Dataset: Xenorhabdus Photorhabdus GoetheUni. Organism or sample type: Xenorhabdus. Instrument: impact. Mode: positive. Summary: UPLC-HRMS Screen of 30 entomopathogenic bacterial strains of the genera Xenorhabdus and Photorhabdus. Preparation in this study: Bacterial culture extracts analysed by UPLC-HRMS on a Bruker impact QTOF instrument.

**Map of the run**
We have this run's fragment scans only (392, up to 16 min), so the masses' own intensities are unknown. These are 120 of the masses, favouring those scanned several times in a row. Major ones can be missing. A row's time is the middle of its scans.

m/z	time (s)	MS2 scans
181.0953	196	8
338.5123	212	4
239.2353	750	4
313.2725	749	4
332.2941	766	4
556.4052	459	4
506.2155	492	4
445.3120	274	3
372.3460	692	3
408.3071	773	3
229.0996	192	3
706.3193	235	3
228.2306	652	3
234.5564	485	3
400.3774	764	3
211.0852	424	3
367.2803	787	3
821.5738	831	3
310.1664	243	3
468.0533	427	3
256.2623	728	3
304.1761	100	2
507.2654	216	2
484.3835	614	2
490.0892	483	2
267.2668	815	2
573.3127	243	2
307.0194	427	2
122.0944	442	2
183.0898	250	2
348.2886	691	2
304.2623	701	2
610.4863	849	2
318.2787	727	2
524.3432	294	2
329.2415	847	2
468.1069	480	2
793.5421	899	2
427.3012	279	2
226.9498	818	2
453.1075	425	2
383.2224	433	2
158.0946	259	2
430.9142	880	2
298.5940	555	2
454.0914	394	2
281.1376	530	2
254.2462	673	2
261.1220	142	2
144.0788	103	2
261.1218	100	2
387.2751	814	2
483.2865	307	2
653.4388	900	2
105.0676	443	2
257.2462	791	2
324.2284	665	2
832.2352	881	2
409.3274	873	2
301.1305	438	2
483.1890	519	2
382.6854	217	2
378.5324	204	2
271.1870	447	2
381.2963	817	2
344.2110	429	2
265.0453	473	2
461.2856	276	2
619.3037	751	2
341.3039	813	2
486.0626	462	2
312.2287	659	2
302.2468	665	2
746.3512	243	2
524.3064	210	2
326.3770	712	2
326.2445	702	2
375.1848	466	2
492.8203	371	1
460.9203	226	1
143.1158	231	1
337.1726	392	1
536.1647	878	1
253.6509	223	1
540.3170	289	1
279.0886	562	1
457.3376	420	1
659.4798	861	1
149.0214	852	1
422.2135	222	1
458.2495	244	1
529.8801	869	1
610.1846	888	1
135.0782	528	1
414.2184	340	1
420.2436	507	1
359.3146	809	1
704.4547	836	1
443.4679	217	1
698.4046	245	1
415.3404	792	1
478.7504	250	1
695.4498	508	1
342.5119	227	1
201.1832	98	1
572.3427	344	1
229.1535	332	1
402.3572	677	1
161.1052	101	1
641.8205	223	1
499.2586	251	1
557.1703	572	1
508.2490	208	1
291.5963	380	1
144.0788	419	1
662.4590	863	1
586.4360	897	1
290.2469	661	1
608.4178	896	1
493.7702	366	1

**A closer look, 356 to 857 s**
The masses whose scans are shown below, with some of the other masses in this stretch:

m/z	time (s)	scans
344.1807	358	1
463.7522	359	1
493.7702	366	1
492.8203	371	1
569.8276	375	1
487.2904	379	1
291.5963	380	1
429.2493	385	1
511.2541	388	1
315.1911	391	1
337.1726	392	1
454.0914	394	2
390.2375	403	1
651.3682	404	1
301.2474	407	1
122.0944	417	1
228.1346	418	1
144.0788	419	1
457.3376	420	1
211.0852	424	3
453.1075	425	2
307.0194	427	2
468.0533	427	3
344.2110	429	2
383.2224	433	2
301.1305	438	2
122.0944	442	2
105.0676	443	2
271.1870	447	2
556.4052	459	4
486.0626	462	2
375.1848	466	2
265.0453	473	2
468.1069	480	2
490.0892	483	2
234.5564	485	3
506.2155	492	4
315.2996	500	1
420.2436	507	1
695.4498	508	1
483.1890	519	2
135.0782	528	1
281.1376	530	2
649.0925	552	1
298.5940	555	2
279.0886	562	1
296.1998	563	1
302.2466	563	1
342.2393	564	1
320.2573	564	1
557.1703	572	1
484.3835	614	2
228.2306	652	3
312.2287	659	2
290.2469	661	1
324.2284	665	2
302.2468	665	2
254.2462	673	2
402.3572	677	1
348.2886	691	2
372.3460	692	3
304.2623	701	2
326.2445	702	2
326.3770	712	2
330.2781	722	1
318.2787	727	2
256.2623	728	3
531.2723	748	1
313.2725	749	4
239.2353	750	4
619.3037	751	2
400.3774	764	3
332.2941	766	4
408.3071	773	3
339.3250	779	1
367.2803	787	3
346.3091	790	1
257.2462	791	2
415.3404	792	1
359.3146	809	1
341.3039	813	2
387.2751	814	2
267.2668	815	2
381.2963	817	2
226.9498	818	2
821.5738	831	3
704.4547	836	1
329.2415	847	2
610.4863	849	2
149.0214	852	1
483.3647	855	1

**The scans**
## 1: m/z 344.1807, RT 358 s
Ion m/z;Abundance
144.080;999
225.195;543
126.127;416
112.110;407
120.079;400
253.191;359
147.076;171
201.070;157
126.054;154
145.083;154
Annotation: Small ions: 144.080 C10H10N+, 126.127 C8H16N+, 112.110 C7H14N+. Tentative formulas, best first: C15H26N3O6+ 0.17. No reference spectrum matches.

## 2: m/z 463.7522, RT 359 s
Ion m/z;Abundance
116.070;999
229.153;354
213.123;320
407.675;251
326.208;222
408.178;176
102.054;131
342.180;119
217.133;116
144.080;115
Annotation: Small ions: 116.070 C5H10NO2+, 102.054 C4H8NO2+. Formula: undetermined. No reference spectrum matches.

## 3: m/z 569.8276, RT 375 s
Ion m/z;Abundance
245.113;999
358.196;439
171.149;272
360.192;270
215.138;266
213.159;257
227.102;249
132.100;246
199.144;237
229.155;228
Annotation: Formula: undetermined. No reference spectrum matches.

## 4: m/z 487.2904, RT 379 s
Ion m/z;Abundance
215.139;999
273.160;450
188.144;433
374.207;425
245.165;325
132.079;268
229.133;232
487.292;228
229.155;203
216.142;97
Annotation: Ion C26H39N4O5+, likely [M+H]+ of C26H38N4O5; structure open. Confidence 0.76.
Peaks:
- 132.079 = C9H10N+
- 188.144 = C13H18N+
- 229.133 = C14H17N2O+
- 245.165 = C15H21N2O+
- 273.160 = C16H21N2O2+
- 487.292 = C26H39N4O5+ (precursor)

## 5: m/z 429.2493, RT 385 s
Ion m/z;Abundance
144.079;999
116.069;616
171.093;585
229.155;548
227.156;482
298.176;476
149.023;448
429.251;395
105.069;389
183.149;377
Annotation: Ion C23H33N4O4+, likely [M+H]+ of C23H32N4O4; structure open. A better scan would help confirm this. Confidence 0.76.
Peaks:
- 105.069 = C8H9+
- 116.069 = C5H10NO2+
- 144.079 = C10H10N+
- 149.023 = C8H5O3+
- 183.149 = C10H19N2O+

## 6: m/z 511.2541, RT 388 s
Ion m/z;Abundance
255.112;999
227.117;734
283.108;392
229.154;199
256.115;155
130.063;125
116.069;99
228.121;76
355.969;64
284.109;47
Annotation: Ion C27H35N4O6+, likely [M+H]+ of C27H34N4O6; structure open. Confidence 0.93.
Peaks:
- 116.069 = C5H10NO2+
- 130.063 = C9H8N+
- 227.117 = C14H15N2O+
- 283.108 = C16H15N2O3+

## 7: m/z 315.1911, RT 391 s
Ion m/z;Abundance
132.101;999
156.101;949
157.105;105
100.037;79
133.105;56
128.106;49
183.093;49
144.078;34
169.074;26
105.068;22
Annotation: Ion C15H27N2O5+, likely [M+H]+ of C15H26N2O5; structure open. Confidence 0.90. Likely class: Carboxylic acids and derivatives.
Peaks:
- 100.037 = C4H6NO2+
- 128.106 = C7H14NO+
- 132.101 = C6H14NO2+
- 156.101 = C8H14NO2+

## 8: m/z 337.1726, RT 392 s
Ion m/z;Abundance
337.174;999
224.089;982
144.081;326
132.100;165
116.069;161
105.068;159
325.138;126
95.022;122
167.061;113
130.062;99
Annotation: Appears at about the same time as scan 7, and together they fit one molecule, C15H26N2O5, as [M+H]+ there and [M+Na]+ here. That would make the ion C15H26N2NaO5+.
Peaks:
- 116.069 = C5H10NO2+
- 132.100 = C6H14NO2+
- 144.081 = C10H10N+
- 337.174 = C15H26N2NaO5+ (precursor)

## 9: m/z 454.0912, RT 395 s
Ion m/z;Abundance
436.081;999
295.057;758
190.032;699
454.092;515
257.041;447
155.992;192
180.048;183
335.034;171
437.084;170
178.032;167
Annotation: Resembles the [M+H]+ spectrum of Photoxenobactin D (CC1(C(N)=O)CSC(CC(O)C2CSC(C3CSC(c4ccccc4O)=N3)N2)=N1, m/z 453.1083); the precursor differs by +O -HN. Formula C19H23N3O4S3, [M+H]+. Reads as NH replaced by O (such as amide to acid). The formula is firmer than the structure.
Peaks:
- 155.992 = C6H6NS2+
- 180.048 = C6H14NOS2+
- 436.081 = C19H22N3O3S3+ (loss of H2O)
- 454.092 = C19H24N3O4S3+ (precursor)

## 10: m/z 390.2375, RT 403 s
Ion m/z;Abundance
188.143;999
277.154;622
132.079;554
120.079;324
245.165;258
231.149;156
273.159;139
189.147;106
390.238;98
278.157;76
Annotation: Tentative composition C21H32N3O4+. Confidence 0.78.
Peaks:
- 120.079 = C8H10N+
- 132.079 = C9H10N+
- 188.143 = C13H18N+
- 231.149 = C14H19N2O+
- 245.165 = C15H21N2O+
- 273.159 = C16H21N2O2+
- 390.238 = C21H32N3O4+ (precursor)

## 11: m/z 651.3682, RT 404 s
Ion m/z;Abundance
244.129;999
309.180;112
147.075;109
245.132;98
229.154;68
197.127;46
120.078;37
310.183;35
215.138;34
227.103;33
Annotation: The ion is C31H51N6O9+. Confidence 0.95.
Peaks:
- 147.075 = C5H11N2O3+
- 197.127 = C10H17N2O2+
- 229.154 = C11H21N2O3+

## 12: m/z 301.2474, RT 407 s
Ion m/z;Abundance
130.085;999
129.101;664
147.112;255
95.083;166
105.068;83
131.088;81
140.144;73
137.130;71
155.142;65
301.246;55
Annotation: [M+H]+ of C16H32N2O3, probably Lys-C10:0, CCCCCCCCCC(=O)NC(CCCCN)C(=O)O. Confidence 0.73. Likely class: Carboxylic acids and derivatives.
Peaks:
- 95.083 = C7H11+
- 105.068 = C8H9+
- 129.101 = C6H13N2O+
- 130.085 = C6H12NO2+
- 137.130 = C10H17+
- 147.112 = C6H15N2O2+
- 155.142 = C10H19O+
- 301.246 = C16H33N2O3+ (precursor)
Candidates for C16H32N2O3 [M+H]+, with the chance of each:
- 73% Lys-C10:0, CCCCCCCCCC(=O)NC(CCCCN)C(=O)O
- 27% something else

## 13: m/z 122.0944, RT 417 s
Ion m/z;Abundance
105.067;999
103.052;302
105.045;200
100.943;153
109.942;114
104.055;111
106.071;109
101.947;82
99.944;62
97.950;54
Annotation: Tentative composition C8H12N+. May be an in-source fragment. Confidence 0.61.
Peaks:
- 105.067 = C8H9+ (loss of NH3)

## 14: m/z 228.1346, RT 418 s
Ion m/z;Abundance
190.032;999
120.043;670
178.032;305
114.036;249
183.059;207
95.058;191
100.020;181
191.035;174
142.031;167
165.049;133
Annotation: The ion is C13H19NNaO+. Another ion of the same compound would help confirm this. Some main peaks are unassigned, so the spectrum may be mixed.

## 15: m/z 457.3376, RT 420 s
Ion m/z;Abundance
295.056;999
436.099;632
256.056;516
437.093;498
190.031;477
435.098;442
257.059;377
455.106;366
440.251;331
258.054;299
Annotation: The ion is C23H45N4O5+. A better scan would help confirm this. Some main peaks are unassigned, so the spectrum may be mixed.

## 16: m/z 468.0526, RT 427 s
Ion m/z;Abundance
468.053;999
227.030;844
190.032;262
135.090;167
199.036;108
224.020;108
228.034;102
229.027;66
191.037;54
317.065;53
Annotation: Tentative formulas, best first: C18H18N3O8S2+ 0.23. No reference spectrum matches.

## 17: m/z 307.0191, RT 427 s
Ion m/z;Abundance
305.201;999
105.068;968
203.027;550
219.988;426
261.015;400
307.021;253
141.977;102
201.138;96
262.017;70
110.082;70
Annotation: The ion is C13H11N2O3S2+.

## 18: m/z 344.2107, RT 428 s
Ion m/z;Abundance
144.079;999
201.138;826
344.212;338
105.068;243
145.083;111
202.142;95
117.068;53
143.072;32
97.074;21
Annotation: [M]+ of C23H26N3; best candidate, uncertain: Cc1c(C)[n+](CCc2c[nH]c3ccccc23)cn1CCc1ccccc1. Confidence 0.56. Likely class: Indoles and derivatives.
Peaks:
- 105.068 = C8H9+
- 117.068 = C9H9+
- 144.079 = C10H10N+
- 201.138 = C13H17N2+
- 344.212 = C23H26N3+ (precursor)
Candidates for C23H26N3 [M]+, with the chance of each:
- 56% Cc1c(C)[n+](CCc2c[nH]c3ccccc23)cn1CCc1ccccc1
- 44% something else

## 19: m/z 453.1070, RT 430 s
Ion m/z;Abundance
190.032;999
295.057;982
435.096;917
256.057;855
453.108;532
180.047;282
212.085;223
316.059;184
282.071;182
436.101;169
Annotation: Level 2: Photoxenobactin D | C19H24N4O3S3 | [M+H]+ | CC1(C(N)=O)CSC(CC(O)C2CSC(C3CSC(c4ccccc4O)=N3)N2)=N1. (Organic acids and derivatives > Carboxylic acids and derivatives).
Peaks:
- 316.059 = C12H18N3OS3+
- 435.096 = C19H23N4O2S3+ (loss of H2O)
- 453.108 = C19H25N4O3S3+ (precursor)

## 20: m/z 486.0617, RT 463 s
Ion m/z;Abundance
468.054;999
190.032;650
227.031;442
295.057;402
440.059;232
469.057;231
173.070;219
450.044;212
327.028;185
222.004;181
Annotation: Tentative: Photoxenobactin C (C19H23N3O4S4, [M+H]+), CC1(NC(=O)CC(O)C2CSC(C3CSC(c4ccccc4O)=N3)N2)CSSC1=O, or a close isomer. Compound class: Organic acids and derivatives > Carboxylic acids and derivatives.

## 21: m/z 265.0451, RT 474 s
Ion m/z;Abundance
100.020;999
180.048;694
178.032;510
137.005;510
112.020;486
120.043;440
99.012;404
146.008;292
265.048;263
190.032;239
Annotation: Ion C12H13N2OS2+, likely [M+H]+ of C12H12N2OS2; structure open. Confidence 0.95.
Peaks:
- 100.020 = C4H6NS+
- 112.020 = C5H6NS+
- 120.043 = C7H6NO+
- 137.005 = C7H5OS+
- 146.008 = C5H8NS2+
- 180.048 = C9H10NOS+ (loss of C3H3NS)
Candidates for C12H12N2OS2 [M+H]+, with the chance of each:
- 15% Oc1ccccc1C1=NC(C2N=CCS2)CS1 (in silico)
- 85% something else

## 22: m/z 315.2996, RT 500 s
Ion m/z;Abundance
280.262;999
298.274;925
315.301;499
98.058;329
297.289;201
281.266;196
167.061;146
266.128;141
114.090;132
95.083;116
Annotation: Ion C18H39N2O2+, likely [M+H]+ of C18H38N2O2; structure open. Confidence 0.98. Likely class: Fatty Acyls.
Peaks:
- 98.058 = C5H8NO+
- 114.090 = C6H12NO+
- 280.262 = C18H34NO+ (loss of H2O + NH3)
- 297.289 = C18H37N2O+ (loss of H2O)
- 298.274 = C18H36NO2+ (loss of NH3)
- 315.301 = C18H39N2O2+ (precursor)
Candidates for C18H38N2O2 [M+H]+, with the chance of each:
- 8% CCCCCCCCCCCC(O)CC(=O)NCCCCN (in silico)
- 92% something else

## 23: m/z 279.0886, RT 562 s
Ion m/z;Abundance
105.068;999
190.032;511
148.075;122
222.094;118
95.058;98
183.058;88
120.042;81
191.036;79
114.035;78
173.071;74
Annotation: Tentative formulas, best first: C12H15N4O2S+ 0.10. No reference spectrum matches.

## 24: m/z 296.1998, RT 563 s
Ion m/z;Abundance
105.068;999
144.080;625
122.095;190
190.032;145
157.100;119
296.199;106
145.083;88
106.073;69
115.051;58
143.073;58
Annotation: Tentative composition C20H26NO+. Confidence 0.57.
Peaks:
- 105.068 = C8H9+
- 115.051 = C9H7+
- 122.095 = C8H12N+
- 144.080 = C10H10N+
- 157.100 = C12H13+
- 296.199 = C20H26NO+ (precursor)

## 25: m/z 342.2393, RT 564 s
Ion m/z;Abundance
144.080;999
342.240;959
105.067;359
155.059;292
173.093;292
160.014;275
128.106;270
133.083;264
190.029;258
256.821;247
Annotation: The ion is C20H33NNaO2+. Another ion of the same compound would help confirm this.

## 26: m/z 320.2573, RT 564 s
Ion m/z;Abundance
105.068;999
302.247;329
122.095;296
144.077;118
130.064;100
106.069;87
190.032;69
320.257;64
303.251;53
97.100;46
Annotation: Ion C20H34NO2+, likely [M+H]+ of C20H33NO2; structure open. Confidence 0.82.
Peaks:
- 97.100 = C7H13+
- 105.068 = C8H9+
- 122.095 = C8H12N+
- 130.064 = C9H8N+
- 302.247 = C20H32NO+ (loss of H2O)
- 320.257 = C20H34NO2+ (precursor)

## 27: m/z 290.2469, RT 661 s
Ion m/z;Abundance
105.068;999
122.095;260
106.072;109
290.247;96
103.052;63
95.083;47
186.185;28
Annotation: Ion C19H32NO+, likely [M+H]+ of C19H31NO; structure open. Confidence 0.96. Likely class: Fatty Acyls.
Peaks:
- 95.083 = C7H11+
- 103.052 = C8H7+
- 105.068 = C8H9+
- 122.095 = C8H12N+
- 290.247 = C19H32NO+ (precursor)
Candidates for C19H31NO [M+H]+, with the chance of each:
- 20% N-(2-phenylethyl)undecanamide, CCCCCCCCCCC(=O)NCCc1ccccc1 (in silico)
- 80% something else

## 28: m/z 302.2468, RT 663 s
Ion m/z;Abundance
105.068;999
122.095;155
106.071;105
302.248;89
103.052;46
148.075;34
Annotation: The ion is C20H32NO+. Confidence 1.00. Likely class: Fatty Acyls.
Peaks:
- 103.052 = C8H7+
- 105.068 = C8H9+
- 122.095 = C8H12N+
- 302.248 = C20H32NO+ (precursor)

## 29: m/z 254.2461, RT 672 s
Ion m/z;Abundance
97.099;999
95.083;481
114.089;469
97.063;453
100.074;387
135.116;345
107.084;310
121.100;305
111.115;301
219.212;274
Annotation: The ion is C16H32NO+. Confidence 1.00.
Peaks:
- 95.083 = C7H11+
- 97.063 = C6H9O+
- 97.099 = C7H13+
- 100.074 = C5H10NO+
- 107.084 = C8H11+
- 111.115 = C8H15+
- 114.089 = C6H12NO+
- 121.100 = C9H13+
- 135.116 = C10H15+

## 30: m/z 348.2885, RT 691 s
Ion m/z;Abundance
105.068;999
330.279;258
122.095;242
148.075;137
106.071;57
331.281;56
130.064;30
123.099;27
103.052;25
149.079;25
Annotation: [M+H]+ of 3-hydroxytetradecanoyl phenethylamine (C22H37NO2); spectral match. CCCCCCCCCCCC(O)CC(=O)NCCc1ccccc1 Chain isomers are possible.
Peaks:
- 105.068 = C8H9+
- 122.095 = C8H12N+
- 130.064 = C9H8N+
- 148.075 = C9H10NO+
- 330.279 = C22H36NO+ (loss of H2O)

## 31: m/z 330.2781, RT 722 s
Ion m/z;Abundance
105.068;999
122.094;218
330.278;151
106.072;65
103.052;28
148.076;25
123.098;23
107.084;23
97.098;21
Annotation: The ion is C22H36NO+. Confidence 1.00.
Peaks:
- 105.068 = C8H9+
- 122.094 = C8H12N+
- 330.278 = C22H36NO+ (precursor)

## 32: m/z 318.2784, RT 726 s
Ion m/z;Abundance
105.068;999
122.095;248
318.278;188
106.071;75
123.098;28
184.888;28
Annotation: The ion is C21H36NO+. Confidence 1.00. Likely class: Fatty Acyls.
Peaks:
- 105.068 = C8H9+
- 122.095 = C8H12N+
- 318.278 = C21H36NO+ (precursor)

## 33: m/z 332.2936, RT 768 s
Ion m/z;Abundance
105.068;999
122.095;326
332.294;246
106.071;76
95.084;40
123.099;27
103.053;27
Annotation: Ion C22H38NO+, likely [M+H]+ of C22H37NO; structure open. Confidence 0.98. Likely class: Fatty Acyls.
Peaks:
- 95.084 = C7H11+
- 105.068 = C8H9+
- 122.095 = C8H12N+
- 332.294 = C22H38NO+ (precursor)

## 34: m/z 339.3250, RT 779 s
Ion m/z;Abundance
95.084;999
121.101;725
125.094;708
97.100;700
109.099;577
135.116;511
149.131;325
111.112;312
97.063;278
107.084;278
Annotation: The ion is C22H43O2+. Confidence 0.98.
Peaks:
- 95.084 = C7H11+
- 97.063 = C6H9O+
- 97.100 = C7H13+
- 107.084 = C8H11+
- 109.099 = C8H13+
- 121.101 = C9H13+
- 125.094 = C8H13O+
- 135.116 = C10H15+
- 149.131 = C11H17+

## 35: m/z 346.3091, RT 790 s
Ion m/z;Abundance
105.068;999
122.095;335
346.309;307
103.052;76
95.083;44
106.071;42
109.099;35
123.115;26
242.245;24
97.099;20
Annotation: Ion C23H40NO+, likely [M+H]+ of C23H39NO; structure open. Confidence 0.97. Likely class: Fatty Acyls.
Peaks:
- 95.083 = C7H11+
- 103.052 = C8H7+
- 105.068 = C8H9+
- 122.095 = C8H12N+
- 346.309 = C23H40NO+ (precursor)
Candidates for C23H39NO [M+H]+, with the chance of each:
- 5% N-(2-phenylethyl)pentadecanamide, CCCCCCCCCCCCCCC(=O)NCCc1ccccc1
- 95% something else

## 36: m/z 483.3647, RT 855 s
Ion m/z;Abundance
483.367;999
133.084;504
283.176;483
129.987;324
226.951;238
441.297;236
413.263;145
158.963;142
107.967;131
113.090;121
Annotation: Formula: undetermined. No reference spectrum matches.

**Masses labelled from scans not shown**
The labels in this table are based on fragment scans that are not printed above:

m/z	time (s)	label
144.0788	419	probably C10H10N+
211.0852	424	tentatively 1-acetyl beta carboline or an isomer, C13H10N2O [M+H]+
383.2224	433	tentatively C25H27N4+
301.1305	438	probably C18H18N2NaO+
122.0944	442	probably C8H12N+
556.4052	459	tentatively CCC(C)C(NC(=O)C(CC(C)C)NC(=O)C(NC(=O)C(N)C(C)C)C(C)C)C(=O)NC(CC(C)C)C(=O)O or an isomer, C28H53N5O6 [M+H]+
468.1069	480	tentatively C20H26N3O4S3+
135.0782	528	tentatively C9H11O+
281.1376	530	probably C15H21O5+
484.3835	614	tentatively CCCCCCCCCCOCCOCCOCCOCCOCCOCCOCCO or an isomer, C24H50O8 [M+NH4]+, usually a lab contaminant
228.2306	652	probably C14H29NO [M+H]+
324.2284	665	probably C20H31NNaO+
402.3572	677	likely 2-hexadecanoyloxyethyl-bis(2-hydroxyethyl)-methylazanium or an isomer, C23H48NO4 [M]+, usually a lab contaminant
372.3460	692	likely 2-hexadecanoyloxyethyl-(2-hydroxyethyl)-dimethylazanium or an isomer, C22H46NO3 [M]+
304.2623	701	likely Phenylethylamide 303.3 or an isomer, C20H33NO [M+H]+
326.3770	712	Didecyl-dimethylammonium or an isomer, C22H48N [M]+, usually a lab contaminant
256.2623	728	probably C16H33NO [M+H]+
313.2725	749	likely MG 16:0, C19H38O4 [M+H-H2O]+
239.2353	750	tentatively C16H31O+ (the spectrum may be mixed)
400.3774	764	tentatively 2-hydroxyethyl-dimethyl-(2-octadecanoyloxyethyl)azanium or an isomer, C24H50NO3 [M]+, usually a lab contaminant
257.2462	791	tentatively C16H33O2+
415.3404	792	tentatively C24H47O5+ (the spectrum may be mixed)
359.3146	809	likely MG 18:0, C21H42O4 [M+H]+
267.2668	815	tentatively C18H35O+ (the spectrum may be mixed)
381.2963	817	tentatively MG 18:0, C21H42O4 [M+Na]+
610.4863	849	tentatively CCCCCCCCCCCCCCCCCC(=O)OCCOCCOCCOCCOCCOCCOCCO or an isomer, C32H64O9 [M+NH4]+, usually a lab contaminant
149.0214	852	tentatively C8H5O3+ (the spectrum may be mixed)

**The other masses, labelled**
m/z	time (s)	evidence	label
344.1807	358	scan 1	unassigned
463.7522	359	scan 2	unassigned
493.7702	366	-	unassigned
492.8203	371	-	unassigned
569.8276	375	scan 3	unassigned
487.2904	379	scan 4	probably C26H38N4O5 [M+H]+
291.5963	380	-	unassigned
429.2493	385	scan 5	probably C23H32N4O4 [M+H]+
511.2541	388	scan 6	probably C27H34N4O6 [M+H]+
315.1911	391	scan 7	probably C15H26N2O5 [M+H]+
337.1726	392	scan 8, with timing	probably [M+Na]+ of the molecule that gives 315.1911 (C15H26N2O5)
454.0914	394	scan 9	probably C19H23N3O4S3 [M+H]+
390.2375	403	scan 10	tentatively C21H32N3O4+
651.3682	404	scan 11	C31H51N6O9+
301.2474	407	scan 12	likely Lys-C10:0, C16H32N2O3 [M+H]+
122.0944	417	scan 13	tentatively C8H12N+
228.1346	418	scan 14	probably C13H19NNaO+ (the spectrum may be mixed)
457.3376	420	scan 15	probably C23H45N4O5+ (the spectrum may be mixed)
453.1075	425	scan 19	putatively Photoxenobactin D, C19H24N4O3S3 [M+H]+
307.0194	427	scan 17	probably C13H11N2O3S2+
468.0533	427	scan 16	unassigned
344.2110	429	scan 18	tentatively Cc1c(C)[n+](CCc2c[nH]c3ccccc23)cn1CCc1ccccc1, C23H26N3 [M]+
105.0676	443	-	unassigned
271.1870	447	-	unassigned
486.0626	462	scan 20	tentatively Photoxenobactin C or an isomer, C19H23N3O4S4 [M+H]+
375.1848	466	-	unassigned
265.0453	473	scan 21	probably C12H12N2OS2 [M+H]+
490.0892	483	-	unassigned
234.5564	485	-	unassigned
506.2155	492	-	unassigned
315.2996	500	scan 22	probably C18H38N2O2 [M+H]+
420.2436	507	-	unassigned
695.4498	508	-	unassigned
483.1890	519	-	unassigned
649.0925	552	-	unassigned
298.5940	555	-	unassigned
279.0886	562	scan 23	unassigned
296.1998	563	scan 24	tentatively C20H26NO+
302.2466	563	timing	probably [M+H-H2O]+ of the molecule that gives 320.2573 (C20H33NO2)
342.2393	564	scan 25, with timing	probably [M+Na]+ of the molecule that gives 320.2573 (C20H33NO2)
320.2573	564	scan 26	probably C20H33NO2 [M+H]+
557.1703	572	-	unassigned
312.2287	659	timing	probably [M+Na]+ of the molecule that gives 290.2469 (C19H31NO)
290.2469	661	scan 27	probably C19H31NO [M+H]+
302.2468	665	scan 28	C20H32NO+
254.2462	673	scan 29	C16H32NO+
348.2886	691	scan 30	putatively 3-hydroxytetradecanoyl phenethylamine or an isomer, C22H37NO2 [M+H]+
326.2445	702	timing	probably [M+Na]+ of the molecule that gives 304.2623 (likely Phenylethylamide 303.3 or an isomer)
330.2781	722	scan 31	C22H36NO+
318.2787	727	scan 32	C21H36NO+
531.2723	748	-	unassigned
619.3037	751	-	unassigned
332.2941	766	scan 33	probably C22H37NO [M+H]+
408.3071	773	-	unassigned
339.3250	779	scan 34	C22H43O2+
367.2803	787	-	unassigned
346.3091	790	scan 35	probably C23H39NO [M+H]+
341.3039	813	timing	probably [M+H-H2O]+ of the molecule that gives 359.3146 (likely MG 18:0)
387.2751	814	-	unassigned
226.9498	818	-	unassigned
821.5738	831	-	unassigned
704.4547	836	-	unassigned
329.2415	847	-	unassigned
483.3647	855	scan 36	unassigned

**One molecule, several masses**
- At 391 s, 2 masses probably come from one molecule, C15H26N2O5: 315.1911 [M+H]+ and 337.1726 [M+Na]+.
- At 564 s, 3 masses probably come from one molecule, C20H33NO2: 320.2573 [M+H]+, 342.2393 [M+Na]+ and 302.2466 [M+H-H2O]+.
- At 661 s, 2 masses probably come from one molecule, C19H31NO: 290.2469 [M+H]+ and 312.2287 [M+Na]+.
- At 701 s, 2 masses probably come from one molecule, likely Phenylethylamide 303.3 or an isomer (C20H33NO): 304.2623 [M+H]+ and 326.2445 [M+Na]+.
- At 809 s, 2 masses probably come from one molecule, likely MG 18:0 (C21H42O4): 359.3146 [M+H]+ and 341.3039 [M+H-H2O]+.